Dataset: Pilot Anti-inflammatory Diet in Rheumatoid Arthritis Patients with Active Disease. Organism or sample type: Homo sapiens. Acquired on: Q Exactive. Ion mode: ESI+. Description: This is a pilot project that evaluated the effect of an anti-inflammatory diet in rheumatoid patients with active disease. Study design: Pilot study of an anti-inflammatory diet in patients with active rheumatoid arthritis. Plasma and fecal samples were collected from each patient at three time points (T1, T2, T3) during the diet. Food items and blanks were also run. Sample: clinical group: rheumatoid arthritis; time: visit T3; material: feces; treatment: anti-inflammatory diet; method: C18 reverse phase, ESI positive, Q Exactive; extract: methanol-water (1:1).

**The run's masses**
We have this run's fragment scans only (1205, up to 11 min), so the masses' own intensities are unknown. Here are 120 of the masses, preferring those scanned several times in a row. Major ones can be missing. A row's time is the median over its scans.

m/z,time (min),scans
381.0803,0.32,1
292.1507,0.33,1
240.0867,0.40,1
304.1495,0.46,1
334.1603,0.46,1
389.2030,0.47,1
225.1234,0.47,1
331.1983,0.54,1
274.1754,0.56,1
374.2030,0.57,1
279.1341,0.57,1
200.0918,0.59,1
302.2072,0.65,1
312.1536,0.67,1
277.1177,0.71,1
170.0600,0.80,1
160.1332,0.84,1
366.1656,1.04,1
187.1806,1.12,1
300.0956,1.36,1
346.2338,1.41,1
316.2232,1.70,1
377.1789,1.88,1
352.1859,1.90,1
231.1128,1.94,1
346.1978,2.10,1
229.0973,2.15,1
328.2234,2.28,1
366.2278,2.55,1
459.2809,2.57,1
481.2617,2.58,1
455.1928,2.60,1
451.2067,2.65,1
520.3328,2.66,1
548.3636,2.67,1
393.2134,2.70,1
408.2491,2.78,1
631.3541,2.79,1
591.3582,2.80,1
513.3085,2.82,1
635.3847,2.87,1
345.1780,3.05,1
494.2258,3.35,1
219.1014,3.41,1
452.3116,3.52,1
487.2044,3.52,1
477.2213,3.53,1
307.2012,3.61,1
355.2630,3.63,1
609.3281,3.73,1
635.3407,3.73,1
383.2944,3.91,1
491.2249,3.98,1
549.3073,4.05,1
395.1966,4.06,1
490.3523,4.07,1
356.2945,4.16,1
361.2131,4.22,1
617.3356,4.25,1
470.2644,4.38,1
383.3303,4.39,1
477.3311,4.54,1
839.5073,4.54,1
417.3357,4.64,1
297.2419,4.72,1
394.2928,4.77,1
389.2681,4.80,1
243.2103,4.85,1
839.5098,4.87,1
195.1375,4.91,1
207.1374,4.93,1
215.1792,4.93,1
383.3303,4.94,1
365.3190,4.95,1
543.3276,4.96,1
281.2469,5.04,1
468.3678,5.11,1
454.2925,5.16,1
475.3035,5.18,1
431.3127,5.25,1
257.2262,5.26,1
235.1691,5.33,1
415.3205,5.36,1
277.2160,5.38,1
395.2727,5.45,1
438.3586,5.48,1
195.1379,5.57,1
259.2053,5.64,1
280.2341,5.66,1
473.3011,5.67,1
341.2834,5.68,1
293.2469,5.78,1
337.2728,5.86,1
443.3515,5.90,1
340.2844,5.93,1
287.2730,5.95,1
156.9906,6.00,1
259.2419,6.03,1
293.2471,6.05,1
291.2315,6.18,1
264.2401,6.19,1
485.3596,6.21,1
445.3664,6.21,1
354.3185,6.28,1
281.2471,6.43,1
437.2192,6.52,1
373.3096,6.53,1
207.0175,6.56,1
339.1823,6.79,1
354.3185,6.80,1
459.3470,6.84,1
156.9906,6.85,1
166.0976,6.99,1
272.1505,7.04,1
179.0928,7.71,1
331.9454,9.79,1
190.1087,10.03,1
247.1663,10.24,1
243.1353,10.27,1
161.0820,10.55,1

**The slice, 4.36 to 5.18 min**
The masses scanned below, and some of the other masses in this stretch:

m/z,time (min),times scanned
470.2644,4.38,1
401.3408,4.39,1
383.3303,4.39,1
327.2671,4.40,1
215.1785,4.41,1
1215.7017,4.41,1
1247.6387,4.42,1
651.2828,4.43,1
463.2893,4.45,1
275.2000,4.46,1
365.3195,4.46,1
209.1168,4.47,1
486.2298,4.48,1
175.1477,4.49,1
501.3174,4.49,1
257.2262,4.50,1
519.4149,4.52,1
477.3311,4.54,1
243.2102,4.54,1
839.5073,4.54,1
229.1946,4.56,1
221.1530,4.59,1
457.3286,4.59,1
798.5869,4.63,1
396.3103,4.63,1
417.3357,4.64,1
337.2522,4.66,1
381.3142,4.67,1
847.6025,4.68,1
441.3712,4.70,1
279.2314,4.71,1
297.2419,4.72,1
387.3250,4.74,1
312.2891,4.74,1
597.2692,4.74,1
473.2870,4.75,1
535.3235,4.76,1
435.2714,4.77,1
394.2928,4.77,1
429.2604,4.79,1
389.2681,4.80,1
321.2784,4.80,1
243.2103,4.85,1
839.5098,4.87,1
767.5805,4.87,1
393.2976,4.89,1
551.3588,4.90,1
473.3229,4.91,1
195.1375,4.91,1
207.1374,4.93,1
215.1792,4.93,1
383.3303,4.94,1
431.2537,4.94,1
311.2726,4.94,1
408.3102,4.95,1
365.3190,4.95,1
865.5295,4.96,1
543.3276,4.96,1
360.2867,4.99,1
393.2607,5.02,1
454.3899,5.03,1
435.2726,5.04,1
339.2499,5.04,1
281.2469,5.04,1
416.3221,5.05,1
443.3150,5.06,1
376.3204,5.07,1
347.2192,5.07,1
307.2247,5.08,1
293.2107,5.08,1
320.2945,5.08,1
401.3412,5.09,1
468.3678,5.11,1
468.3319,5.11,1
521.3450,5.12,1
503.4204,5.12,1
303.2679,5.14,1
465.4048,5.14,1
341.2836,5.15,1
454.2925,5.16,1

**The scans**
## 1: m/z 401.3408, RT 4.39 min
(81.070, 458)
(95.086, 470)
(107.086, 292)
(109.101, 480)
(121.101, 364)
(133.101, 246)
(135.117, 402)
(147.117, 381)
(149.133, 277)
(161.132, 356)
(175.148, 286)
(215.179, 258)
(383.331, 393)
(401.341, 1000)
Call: Mass differences fit H2O to 383.331. Low-mass fragments fit 161.132 C12H17+, 149.133 C11H17+, 147.117 C11H15+, 135.117 C10H15+, 133.101 C10H13+, 121.101 C9H13+, 109.101 C8H13+, 107.086 C8H11+, 95.086 C7H11+, 81.070 C6H9+. Formula: undetermined. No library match.

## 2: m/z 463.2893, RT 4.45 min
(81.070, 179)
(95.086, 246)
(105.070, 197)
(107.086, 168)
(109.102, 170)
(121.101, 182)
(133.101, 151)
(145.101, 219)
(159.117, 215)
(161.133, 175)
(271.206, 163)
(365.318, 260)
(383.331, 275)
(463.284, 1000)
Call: Low-mass fragments fit 161.133 C12H17+, 159.117 C12H15+, 145.101 C11H13+, 133.101 C10H13+, 121.101 C9H13+, 109.102 C8H13+, 107.086 C8H11+, 105.070 C8H9+, 95.086 C7H11+, 81.070 C6H9+. Formula: undetermined. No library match.

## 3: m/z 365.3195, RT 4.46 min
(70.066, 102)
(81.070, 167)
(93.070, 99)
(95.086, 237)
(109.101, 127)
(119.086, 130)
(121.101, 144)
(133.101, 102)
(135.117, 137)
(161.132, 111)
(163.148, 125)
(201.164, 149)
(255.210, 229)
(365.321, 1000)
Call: Low-mass fragments fit 163.148 C12H19+, 161.132 C12H17+, 135.117 C10H15+, 133.101 C10H13+, 121.101 C9H13+, 119.086 C9H11+, 109.101 C8H13+, 95.086 C7H11+, 93.070 C7H9+, 81.070 C6H9+, 70.066 C4H8N+. Possible markers: 70.066 (proline immonium). Formula: undetermined. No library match.

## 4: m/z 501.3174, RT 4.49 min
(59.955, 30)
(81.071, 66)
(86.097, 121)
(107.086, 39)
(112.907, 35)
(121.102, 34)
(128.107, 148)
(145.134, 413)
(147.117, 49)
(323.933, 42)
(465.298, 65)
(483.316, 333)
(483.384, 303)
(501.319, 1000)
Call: Mass differences fit 2 H2O to 465.298. Low-mass fragments fit 147.117 C11H15+, 145.134 C7H17N2O+, 128.107 C7H14NO+, 121.102 C9H13+, 107.086 C8H11+, 86.097 C5H12N+, 81.071 C6H9+. Possible markers: 86.097 (leucine or isoleucine immonium). Formula: undetermined. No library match.

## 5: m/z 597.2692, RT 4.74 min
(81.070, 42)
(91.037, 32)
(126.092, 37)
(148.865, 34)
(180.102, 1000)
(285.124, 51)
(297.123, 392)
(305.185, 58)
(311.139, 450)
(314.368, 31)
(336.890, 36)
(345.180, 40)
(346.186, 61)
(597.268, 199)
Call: Best ion formula, uncertain: C34H37N4O6+. This scan alone may not settle the call.
Peaks:
81.070: C6H9+
180.102: C10H14NO2+
285.124: C16H17N2O3+
297.123: C17H17N2O3+
305.185: C17H25N2O3+
311.139: C18H19N2O3+
597.268: C34H37N4O6+ precursor

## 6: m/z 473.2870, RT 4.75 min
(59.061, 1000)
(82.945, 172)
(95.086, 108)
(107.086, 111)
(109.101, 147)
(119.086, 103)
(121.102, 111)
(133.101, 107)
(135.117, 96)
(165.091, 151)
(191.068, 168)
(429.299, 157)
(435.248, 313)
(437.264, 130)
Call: Mass differences fit CO2 to 429.299. Low-mass fragments fit 135.117 C10H15+, 133.101 C10H13+, 121.102 C9H13+, 119.086 C9H11+, 109.101 C8H13+, 107.086 C8H11+, 95.086 C7H11+, 59.061 C2H7N2+. Formula: undetermined. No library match.

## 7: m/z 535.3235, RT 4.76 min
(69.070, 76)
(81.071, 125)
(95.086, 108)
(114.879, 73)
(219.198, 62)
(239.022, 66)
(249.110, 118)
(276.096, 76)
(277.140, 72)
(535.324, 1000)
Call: Best ion formula, uncertain: C28H48NaO8+.
Peaks:
69.070: C5H9+
81.071: C6H9+
95.086: C7H11+
249.110: C12H18NaO4+
535.324: C28H48NaO8+ precursor

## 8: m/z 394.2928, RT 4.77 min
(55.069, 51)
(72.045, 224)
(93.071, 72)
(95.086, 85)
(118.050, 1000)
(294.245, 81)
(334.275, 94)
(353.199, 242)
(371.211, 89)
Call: Low-mass fragments fit 118.050 C4H8NO3+, 93.071 C7H9+, 72.045 C3H6NO+. Formula: undetermined. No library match.

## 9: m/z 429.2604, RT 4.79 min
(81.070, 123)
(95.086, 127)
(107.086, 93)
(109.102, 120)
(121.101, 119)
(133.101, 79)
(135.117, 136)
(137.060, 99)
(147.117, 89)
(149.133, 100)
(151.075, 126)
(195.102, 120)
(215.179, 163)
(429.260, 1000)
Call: Best ion formula, uncertain: C24H38NaO5+. This ion alone may not settle the call.
Peaks:
81.070: C6H9+
95.086: C7H11+
107.086: C8H11+
109.102: C8H13+
121.101: C9H13+
133.101: C10H13+
135.117: C10H15+
137.060: C8H9O2+
147.117: C11H15+
149.133: C11H17+
151.075: C9H11O2+
195.102: C11H15O3+
215.179: C16H23+
429.260: C24H38NaO5+ precursor

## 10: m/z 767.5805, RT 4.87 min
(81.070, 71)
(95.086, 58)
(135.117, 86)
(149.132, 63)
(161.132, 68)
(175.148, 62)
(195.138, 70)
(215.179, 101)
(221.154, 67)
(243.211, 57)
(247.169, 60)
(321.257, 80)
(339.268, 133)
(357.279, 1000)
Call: Tentatively CC(CCC(=O)OC1CCC2(C)C(CCC3C2CC(O)C2(C)C(C(C)CCC(=O)O)CCC32)C1)C1CCC2C3CCC4CC(O)CCC4(C)C3CC(O)C12C or a related isomer (C48H78O7, [M+H]+).
Peaks:
81.070: C6H9+
95.086: C7H11+
135.117: C10H15+
149.132: C11H17+
161.132: C12H17+
175.148: C13H19+
195.138: C12H19O2+
215.179: C16H23+
221.154: C14H21O2+
243.211: C18H27+
247.169: C16H23O2+
321.257: C24H33+
339.268: C24H35O+
357.279: C24H37O2+

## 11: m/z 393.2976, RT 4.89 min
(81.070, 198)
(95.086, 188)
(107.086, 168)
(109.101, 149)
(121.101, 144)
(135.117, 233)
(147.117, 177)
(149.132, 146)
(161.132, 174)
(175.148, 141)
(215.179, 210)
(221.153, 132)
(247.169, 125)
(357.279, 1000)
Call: Likely Deoxycholic acid, CC(CCC(=O)O)C1CCC2C3CCC4CC(O)CCC4(C)C3CC(O)C12C or a close isomer (C24H40O4, [M+H]+).
Possible structures for C24H40O4 [M+H]+ (probability):
Deoxycholic acid, CC(CCC(=O)O)C1CCC2C3CCC4CC(O)CCC4(C)C3CC(O)C12C, p=0.38
Hyodeoxycholic acid, CC(CCC(=O)O)C1CCC2C3CC(O)C4CC(O)CCC4(C)C3CCC12C, p=0.11
ChenoDeoxyCholic acid, CC(CCC(=O)O)C1CCC2C3C(O)CC4CC(O)CCC4(C)C3CCC12C, p=0.11
CC(CCC(=O)O)C1CCC2C3CCC4CC(O)CCC4(C)C3C(O)CC12C, p=0.04
none of these, p=0.36
Peaks:
81.070: C6H9+
95.086: C7H11+
107.086: C8H11+
109.101: C8H13+
121.101: C9H13+
135.117: C10H15+
147.117: C11H15+
149.132: C11H17+
161.132: C12H17+
175.148: C13H19+
215.179: C16H23+
221.153: C14H21O2+
247.169: C16H23O2+
357.279: C24H37O2+ loss of 2 H2O

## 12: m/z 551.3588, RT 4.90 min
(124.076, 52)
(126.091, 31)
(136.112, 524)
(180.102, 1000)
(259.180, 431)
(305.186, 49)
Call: Low-mass fragments fit 136.112 C9H14N+, 124.076 C7H10NO+. Ranked ion formulas (unconfirmed): C32H47N4O4+, score 0.18. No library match.

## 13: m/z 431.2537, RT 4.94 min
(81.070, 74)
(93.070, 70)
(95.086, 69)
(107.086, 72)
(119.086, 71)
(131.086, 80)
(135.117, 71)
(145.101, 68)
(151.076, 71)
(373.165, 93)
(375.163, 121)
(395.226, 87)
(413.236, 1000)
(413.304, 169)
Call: Elutes with scan 11, and the two masses fit one molecule, C24H40O4, as [M+H]+ there and [M+K]+ here. Without that clue: Best ion formula, uncertain: C24H35N2O5+. Much of the strong signal is not assigned to this ion.

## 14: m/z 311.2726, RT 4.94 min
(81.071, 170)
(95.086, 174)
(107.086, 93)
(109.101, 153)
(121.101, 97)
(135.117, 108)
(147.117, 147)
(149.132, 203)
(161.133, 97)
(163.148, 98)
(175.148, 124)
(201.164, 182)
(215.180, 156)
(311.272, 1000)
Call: Low-mass fragments fit 163.148 C12H19+, 161.133 C12H17+, 149.132 C11H17+, 147.117 C11H15+, 135.117 C10H15+, 121.101 C9H13+, 109.101 C8H13+, 107.086 C8H11+, 95.086 C7H11+, 81.071 C6H9+. Formula: undetermined. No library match.

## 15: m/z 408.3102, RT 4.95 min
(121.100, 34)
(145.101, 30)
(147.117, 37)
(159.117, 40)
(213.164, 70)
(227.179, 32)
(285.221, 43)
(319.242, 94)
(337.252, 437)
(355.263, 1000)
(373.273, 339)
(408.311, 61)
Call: Tentatively 7alpha-hydroxy-3-oxo-5beta-cholan-24-oate, CC(CCC(=O)O)C1CCC2C3C(O)CC4CC(=O)CCC4(C)C3CCC12C or a related isomer (C24H38O4, [M+NH4]+).
Peaks:
213.164: C16H21+
319.242: C24H31+
337.252: C24H33O+
355.263: C24H35O2+ loss of 2 H2O + NH3
373.273: C24H37O3+ loss of H2O + NH3
408.311: C24H42NO4+ precursor

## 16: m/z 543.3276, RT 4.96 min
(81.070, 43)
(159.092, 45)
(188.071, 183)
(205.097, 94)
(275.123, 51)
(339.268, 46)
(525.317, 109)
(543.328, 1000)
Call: Mass differences fit H2O to 525.317. Low-mass fragments fit 159.092 C10H11N2+, 81.070 C6H9+. Possible markers: 159.092 (tryptophan immonium). Ranked ion formulas (unconfirmed): C28H43N6O5+, score 0.09. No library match.

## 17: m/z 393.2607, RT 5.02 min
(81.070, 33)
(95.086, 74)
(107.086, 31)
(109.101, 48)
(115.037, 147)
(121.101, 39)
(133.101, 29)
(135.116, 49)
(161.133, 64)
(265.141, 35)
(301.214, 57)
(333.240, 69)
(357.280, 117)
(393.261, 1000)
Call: Best ion formula, uncertain: C21H38NaO5+. This scan alone may not settle the call.
Possible structures for C21H38O5 [M+Na]+ (probability):
1,4r-diacetoxy-2r-hydroxy-n-heptadeca-16-ene, C=CCCCCCCCCCCCC(CC(O)COC(C)=O)OC(C)=O, p=0.05
1,2r-diacetoxy-4r-hydroxy-n-heptadeca-16-ene, C=CCCCCCCCCCCCC(O)CC(COC(C)=O)OC(C)=O, p=0.03
none of these, p=0.92
Peaks:
81.070: C6H9+
95.086: C7H11+
107.086: C8H11+
109.101: C8H13+
115.037: C3H8NaO3+
121.101: C9H13+
133.101: C10H13+
135.116: C10H15+
161.133: C12H17+
265.141: C13H22NaO4+
301.214: C18H30NaO2+ loss of C3H8O3
333.240: C19H34NaO3+ loss of C2H4O2
393.261: C21H38NaO5+ precursor

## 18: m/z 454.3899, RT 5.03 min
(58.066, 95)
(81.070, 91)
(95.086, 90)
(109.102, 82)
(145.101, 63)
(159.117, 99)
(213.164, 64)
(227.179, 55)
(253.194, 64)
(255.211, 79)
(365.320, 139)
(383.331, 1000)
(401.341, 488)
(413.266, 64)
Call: The ion is C27H52NO4+.
Peaks:
81.070: C6H9+
95.086: C7H11+
109.102: C8H13+
145.101: C11H13+
159.117: C12H15+
213.164: C16H21+
227.179: C17H23+
365.320: C27H41+
383.331: C27H43O+
401.341: C27H45O2+ loss of 2 H2O + NH3

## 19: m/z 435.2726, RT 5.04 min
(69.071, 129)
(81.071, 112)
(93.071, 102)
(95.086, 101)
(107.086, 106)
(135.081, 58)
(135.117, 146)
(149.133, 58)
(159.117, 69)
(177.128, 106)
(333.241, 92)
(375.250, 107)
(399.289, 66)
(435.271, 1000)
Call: Best ion formula, uncertain: C23H40NaO6+. This scan alone may not settle the call.
Peaks:
69.071: C5H9+
81.071: C6H9+
93.071: C7H9+
95.086: C7H11+
107.086: C8H11+
135.081: C9H11O+
135.117: C10H15+
149.133: C11H17+
159.117: C12H15+
177.128: C12H17O+
333.241: C19H34NaO3+
375.250: C21H36NaO4+ loss of C2H4O2
435.271: C23H40NaO6+ precursor

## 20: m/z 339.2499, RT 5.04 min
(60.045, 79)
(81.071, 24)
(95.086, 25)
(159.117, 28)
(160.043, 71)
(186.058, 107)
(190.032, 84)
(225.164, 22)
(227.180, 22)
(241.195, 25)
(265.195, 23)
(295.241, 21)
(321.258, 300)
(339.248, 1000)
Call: Low-mass fragments fit 95.086 C7H11+, 81.071 C6H9+, 60.045 C2H6NO+. Formula: undetermined. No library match.

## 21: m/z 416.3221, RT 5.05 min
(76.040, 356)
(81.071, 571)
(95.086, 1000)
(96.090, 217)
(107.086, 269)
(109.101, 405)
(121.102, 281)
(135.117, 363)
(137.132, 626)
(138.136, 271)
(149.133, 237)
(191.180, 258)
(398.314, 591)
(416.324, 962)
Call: Best ion formula, uncertain: C27H43O3+. The selected precursor is its M+1 isotope peak.

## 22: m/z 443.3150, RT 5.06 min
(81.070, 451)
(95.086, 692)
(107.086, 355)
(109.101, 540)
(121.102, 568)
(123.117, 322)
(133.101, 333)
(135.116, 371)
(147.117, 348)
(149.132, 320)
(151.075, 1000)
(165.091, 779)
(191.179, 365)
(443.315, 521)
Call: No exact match. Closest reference: Obeticholic acid, CCC1C(O)C2C3CCC(C(C)CCC(=O)O)C3(C)CCC2C2(C)CCC(O)CC12 ([M+H-2H2O]+ 385.3101), shifted by +58.0055 (+C2H2O2). 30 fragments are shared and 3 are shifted. Ion formula C28H43O4+. The formula is firmer than the structure.
Peaks:
81.070: C6H9+
95.086: C7H11+
107.086: C8H11+
109.101: C8H13+
121.102: C9H13+
123.117: C9H15+
133.101: C10H13+
135.116: C10H15+
147.117: C11H15+
149.132: C11H17+
151.075: C9H11O2+
165.091: C10H13O2+
191.179: C14H23+
443.315: C28H43O4+ precursor

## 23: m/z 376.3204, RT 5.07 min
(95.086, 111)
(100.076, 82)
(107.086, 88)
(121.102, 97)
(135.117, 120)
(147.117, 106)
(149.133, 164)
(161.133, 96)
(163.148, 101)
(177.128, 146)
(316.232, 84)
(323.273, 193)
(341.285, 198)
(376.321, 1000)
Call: Tentatively CC(CCC(N)=O)C1CCC2C3CCC4CC(O)CCC4(C)C3CCC12C or a related isomer (C24H41NO2, [M+H]+).
Possible structures for C24H41NO2 [M+H]+ (probability):
CC(CCC(N)=O)C1CCC2C3CCC4CC(O)CCC4(C)C3CCC12C, p=0.36
CC(CCC(N)=O)C1CCC2C3C(O)CC4CCCCC4(C)C3CCC12C, p=0.13
none of these, p=0.51
Peaks:
95.086: C7H11+
100.076: C5H10NO+
107.086: C8H11+
121.102: C9H13+
135.117: C10H15+
147.117: C11H15+
149.133: C11H17+
161.133: C12H17+
163.148: C12H19+
177.128: C12H17O+
323.273: C24H35+ loss of 2 H2O + NH3
341.285: C24H37O+ loss of H2O + NH3
376.321: C24H42NO2+ precursor

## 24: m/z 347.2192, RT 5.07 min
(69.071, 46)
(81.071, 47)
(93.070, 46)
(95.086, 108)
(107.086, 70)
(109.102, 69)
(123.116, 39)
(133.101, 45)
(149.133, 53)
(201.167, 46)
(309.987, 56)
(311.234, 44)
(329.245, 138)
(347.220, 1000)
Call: Best ion formula, uncertain: C19H32NaO4+. This ion alone may not settle the call.
Peaks:
69.071: C5H9+
81.071: C6H9+
93.070: C7H9+
95.086: C7H11+
107.086: C8H11+
109.102: C8H13+
123.116: C9H15+
133.101: C10H13+
149.133: C11H17+
347.220: C19H32NaO4+ precursor

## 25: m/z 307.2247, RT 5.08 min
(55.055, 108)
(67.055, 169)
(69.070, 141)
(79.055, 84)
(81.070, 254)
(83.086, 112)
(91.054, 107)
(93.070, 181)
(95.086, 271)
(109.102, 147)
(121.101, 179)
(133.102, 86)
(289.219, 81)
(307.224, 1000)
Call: Low-mass fragments fit 109.102 C8H13+, 95.086 C7H11+, 93.070 C7H9+, 91.054 C7H7+, 83.086 C6H11+, 81.070 C6H9+, 79.055 C6H7+, 69.070 C5H9+, 67.055 C5H7+, 55.055 C4H7+. Possible markers: 91.054 (benzyl or tropylium). Formula: undetermined. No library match.

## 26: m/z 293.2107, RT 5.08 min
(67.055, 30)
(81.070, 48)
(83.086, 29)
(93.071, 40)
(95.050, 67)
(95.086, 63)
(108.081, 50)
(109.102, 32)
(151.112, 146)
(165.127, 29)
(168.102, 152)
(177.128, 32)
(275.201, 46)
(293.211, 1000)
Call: The ion is C18H29O3+.
Possible structures (probability):
10-OPDA, CCC=CCC1C=CC(=O)C1CCCCCCCC(=O)O as [M+H]+, p=0.09
8-(3-hydroxy-5-oxo-2-pent-2-enylcyclopentyl)octanoic acid, CCC=CCC1C(O)CC(=O)C1CCCCCCCC(=O)O as [M+H-H2O]+, p=0.04
none of these, p=0.87
Peaks:
67.055: C5H7+
81.070: C6H9+
83.086: C6H11+
93.071: C7H9+
95.050: C6H7O+
95.086: C7H11+
109.102: C8H13+
151.112: C10H15O+
165.127: C11H17O+
177.128: C12H17O+
275.201: C18H27O2+ loss of H2O
293.211: C18H29O3+ precursor

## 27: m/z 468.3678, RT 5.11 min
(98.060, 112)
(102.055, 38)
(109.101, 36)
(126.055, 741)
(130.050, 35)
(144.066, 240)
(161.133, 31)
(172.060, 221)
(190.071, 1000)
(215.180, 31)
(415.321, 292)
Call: Best ion formula, uncertain: C27H50NO5+. This scan alone may not settle the call.
Peaks:
98.060: C5H8NO+
126.055: C6H8NO2+
144.066: C6H10NO3+
172.060: C7H10NO4+
190.071: C7H12NO5+
415.321: C27H43O3+ loss of 2 H2O + NH3

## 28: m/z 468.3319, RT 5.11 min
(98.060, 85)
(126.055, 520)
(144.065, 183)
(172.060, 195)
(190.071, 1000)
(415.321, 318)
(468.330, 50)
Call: Best ion formula, uncertain: C26H46NO6+. The call may need more than this one scan.
Peaks:
172.060: C7H10NO4+
190.071: C7H12NO5+
468.330: C26H46NO6+ precursor

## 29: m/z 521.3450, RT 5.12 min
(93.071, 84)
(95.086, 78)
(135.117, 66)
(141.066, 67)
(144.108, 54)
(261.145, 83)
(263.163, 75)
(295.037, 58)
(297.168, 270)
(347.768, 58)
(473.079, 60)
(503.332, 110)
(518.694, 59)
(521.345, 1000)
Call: Best ion formula, uncertain: C28H50NaO7+.
Peaks:
93.071: C7H9+
95.086: C7H11+
135.117: C10H15+
261.145: C14H22NaO3+
263.163: C14H24NaO3+
297.168: C14H26NaO5+
521.345: C28H50NaO7+ precursor

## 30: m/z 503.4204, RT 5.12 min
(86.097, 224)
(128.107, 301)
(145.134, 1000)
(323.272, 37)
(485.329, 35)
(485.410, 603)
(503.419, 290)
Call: C31H55N2O3+; most likely C31H54N2O3 as [M+H]+. No structure assigned.
Possible structures for C31H54N2O3 [M+H]+ (probability):
CC(=O)NCCCCCNC(=O)CCC(C)C1CCC2C3CCC4CC(O)CCC4(C)C3CCC12C (in silico), p=0.20
none of these, p=0.80
Peaks:
86.097: C5H12N+
128.107: C7H14NO+
145.134: C7H17N2O+
485.410: C31H53N2O2+ loss of H2O
503.419: C31H55N2O3+ precursor

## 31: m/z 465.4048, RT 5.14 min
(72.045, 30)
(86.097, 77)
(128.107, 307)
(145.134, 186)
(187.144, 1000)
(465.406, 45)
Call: Formula C28H52N2O3 ([M+H]+), rings plus double bonds: 4. No structure assigned.
Peaks:
86.097: C5H12N+
128.107: C7H14NO+
145.134: C7H17N2O+
187.144: C9H19N2O2+
465.406: C28H53N2O3+ precursor

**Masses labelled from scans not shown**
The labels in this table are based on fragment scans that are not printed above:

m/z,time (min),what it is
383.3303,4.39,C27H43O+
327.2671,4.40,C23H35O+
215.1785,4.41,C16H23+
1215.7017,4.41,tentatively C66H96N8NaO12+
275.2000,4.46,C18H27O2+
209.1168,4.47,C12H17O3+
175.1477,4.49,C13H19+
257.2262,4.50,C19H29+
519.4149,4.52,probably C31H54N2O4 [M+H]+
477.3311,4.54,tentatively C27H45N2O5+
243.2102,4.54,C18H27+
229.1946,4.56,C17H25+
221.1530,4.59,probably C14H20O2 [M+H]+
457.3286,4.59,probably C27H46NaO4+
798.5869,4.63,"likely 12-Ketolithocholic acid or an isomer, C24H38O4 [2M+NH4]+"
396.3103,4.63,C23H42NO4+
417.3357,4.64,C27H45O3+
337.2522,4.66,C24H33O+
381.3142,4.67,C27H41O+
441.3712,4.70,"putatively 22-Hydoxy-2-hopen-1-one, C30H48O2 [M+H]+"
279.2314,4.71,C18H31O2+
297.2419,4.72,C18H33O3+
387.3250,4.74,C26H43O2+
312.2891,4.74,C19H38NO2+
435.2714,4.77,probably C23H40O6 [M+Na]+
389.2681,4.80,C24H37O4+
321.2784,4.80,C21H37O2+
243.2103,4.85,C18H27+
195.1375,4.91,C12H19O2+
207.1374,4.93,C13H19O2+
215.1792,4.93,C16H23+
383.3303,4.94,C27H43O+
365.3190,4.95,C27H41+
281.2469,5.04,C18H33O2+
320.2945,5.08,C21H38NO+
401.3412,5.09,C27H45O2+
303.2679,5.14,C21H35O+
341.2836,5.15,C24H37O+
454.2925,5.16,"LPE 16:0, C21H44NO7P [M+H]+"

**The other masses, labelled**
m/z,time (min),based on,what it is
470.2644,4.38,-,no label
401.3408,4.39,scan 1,no label
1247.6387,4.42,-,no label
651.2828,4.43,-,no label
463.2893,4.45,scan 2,no label
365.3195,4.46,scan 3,no label
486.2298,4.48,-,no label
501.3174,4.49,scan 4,no label
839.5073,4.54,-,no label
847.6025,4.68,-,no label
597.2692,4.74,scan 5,tentatively C34H37N4O6+
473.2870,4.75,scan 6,no label
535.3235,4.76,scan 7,tentatively C28H48NaO8+
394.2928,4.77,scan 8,no label
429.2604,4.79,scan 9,tentatively C24H38NaO5+
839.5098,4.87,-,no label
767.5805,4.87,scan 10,"tentatively CC(CCC(=O)OC1CCC2(C)C(CCC3C2CC(O)C2(C)C(C(C)CCC(=O)O)CCC32)C1)C1CCC2C3CCC4CC(O)CCC4(C)C3CC(O)C12C or an isomer, C48H78O7 [M+H]+"
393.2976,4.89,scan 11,"likely Deoxycholic acid or an isomer, C24H40O4 [M+H]+"
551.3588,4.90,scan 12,no label
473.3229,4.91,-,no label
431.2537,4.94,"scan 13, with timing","tentatively C24H35N2O5+ (the spectrum may be mixed), though it may just be [M+K]+ of the molecule that gives 393.2976 (likely Deoxycholic acid or an isomer)"
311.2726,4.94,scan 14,no label
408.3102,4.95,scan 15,"tentatively 7alpha-hydroxy-3-oxo-5beta-cholan-24-oate or an isomer, C24H38O4 [M+NH4]+"
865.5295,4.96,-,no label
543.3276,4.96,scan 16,no label
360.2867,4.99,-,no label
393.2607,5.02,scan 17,tentatively C21H38NaO5+
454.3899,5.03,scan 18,C27H52NO4+
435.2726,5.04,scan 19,tentatively C23H40NaO6+
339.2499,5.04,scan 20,no label
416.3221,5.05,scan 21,perhaps an isotope peak of C27H43O3+
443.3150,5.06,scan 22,C28H43O4+
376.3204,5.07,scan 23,"tentatively CC(CCC(N)=O)C1CCC2C3CCC4CC(O)CCC4(C)C3CCC12C or an isomer, C24H41NO2 [M+H]+"
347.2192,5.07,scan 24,tentatively C19H32NaO4+
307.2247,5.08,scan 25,no label
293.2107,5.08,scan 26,C18H29O3+
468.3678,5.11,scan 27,tentatively C27H50NO5+
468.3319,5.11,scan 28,tentatively C26H46NO6+
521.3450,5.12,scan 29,tentatively C28H50NaO7+
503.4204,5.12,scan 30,probably C31H54N2O3 [M+H]+
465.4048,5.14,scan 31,probably C28H52N2O3 [M+H]+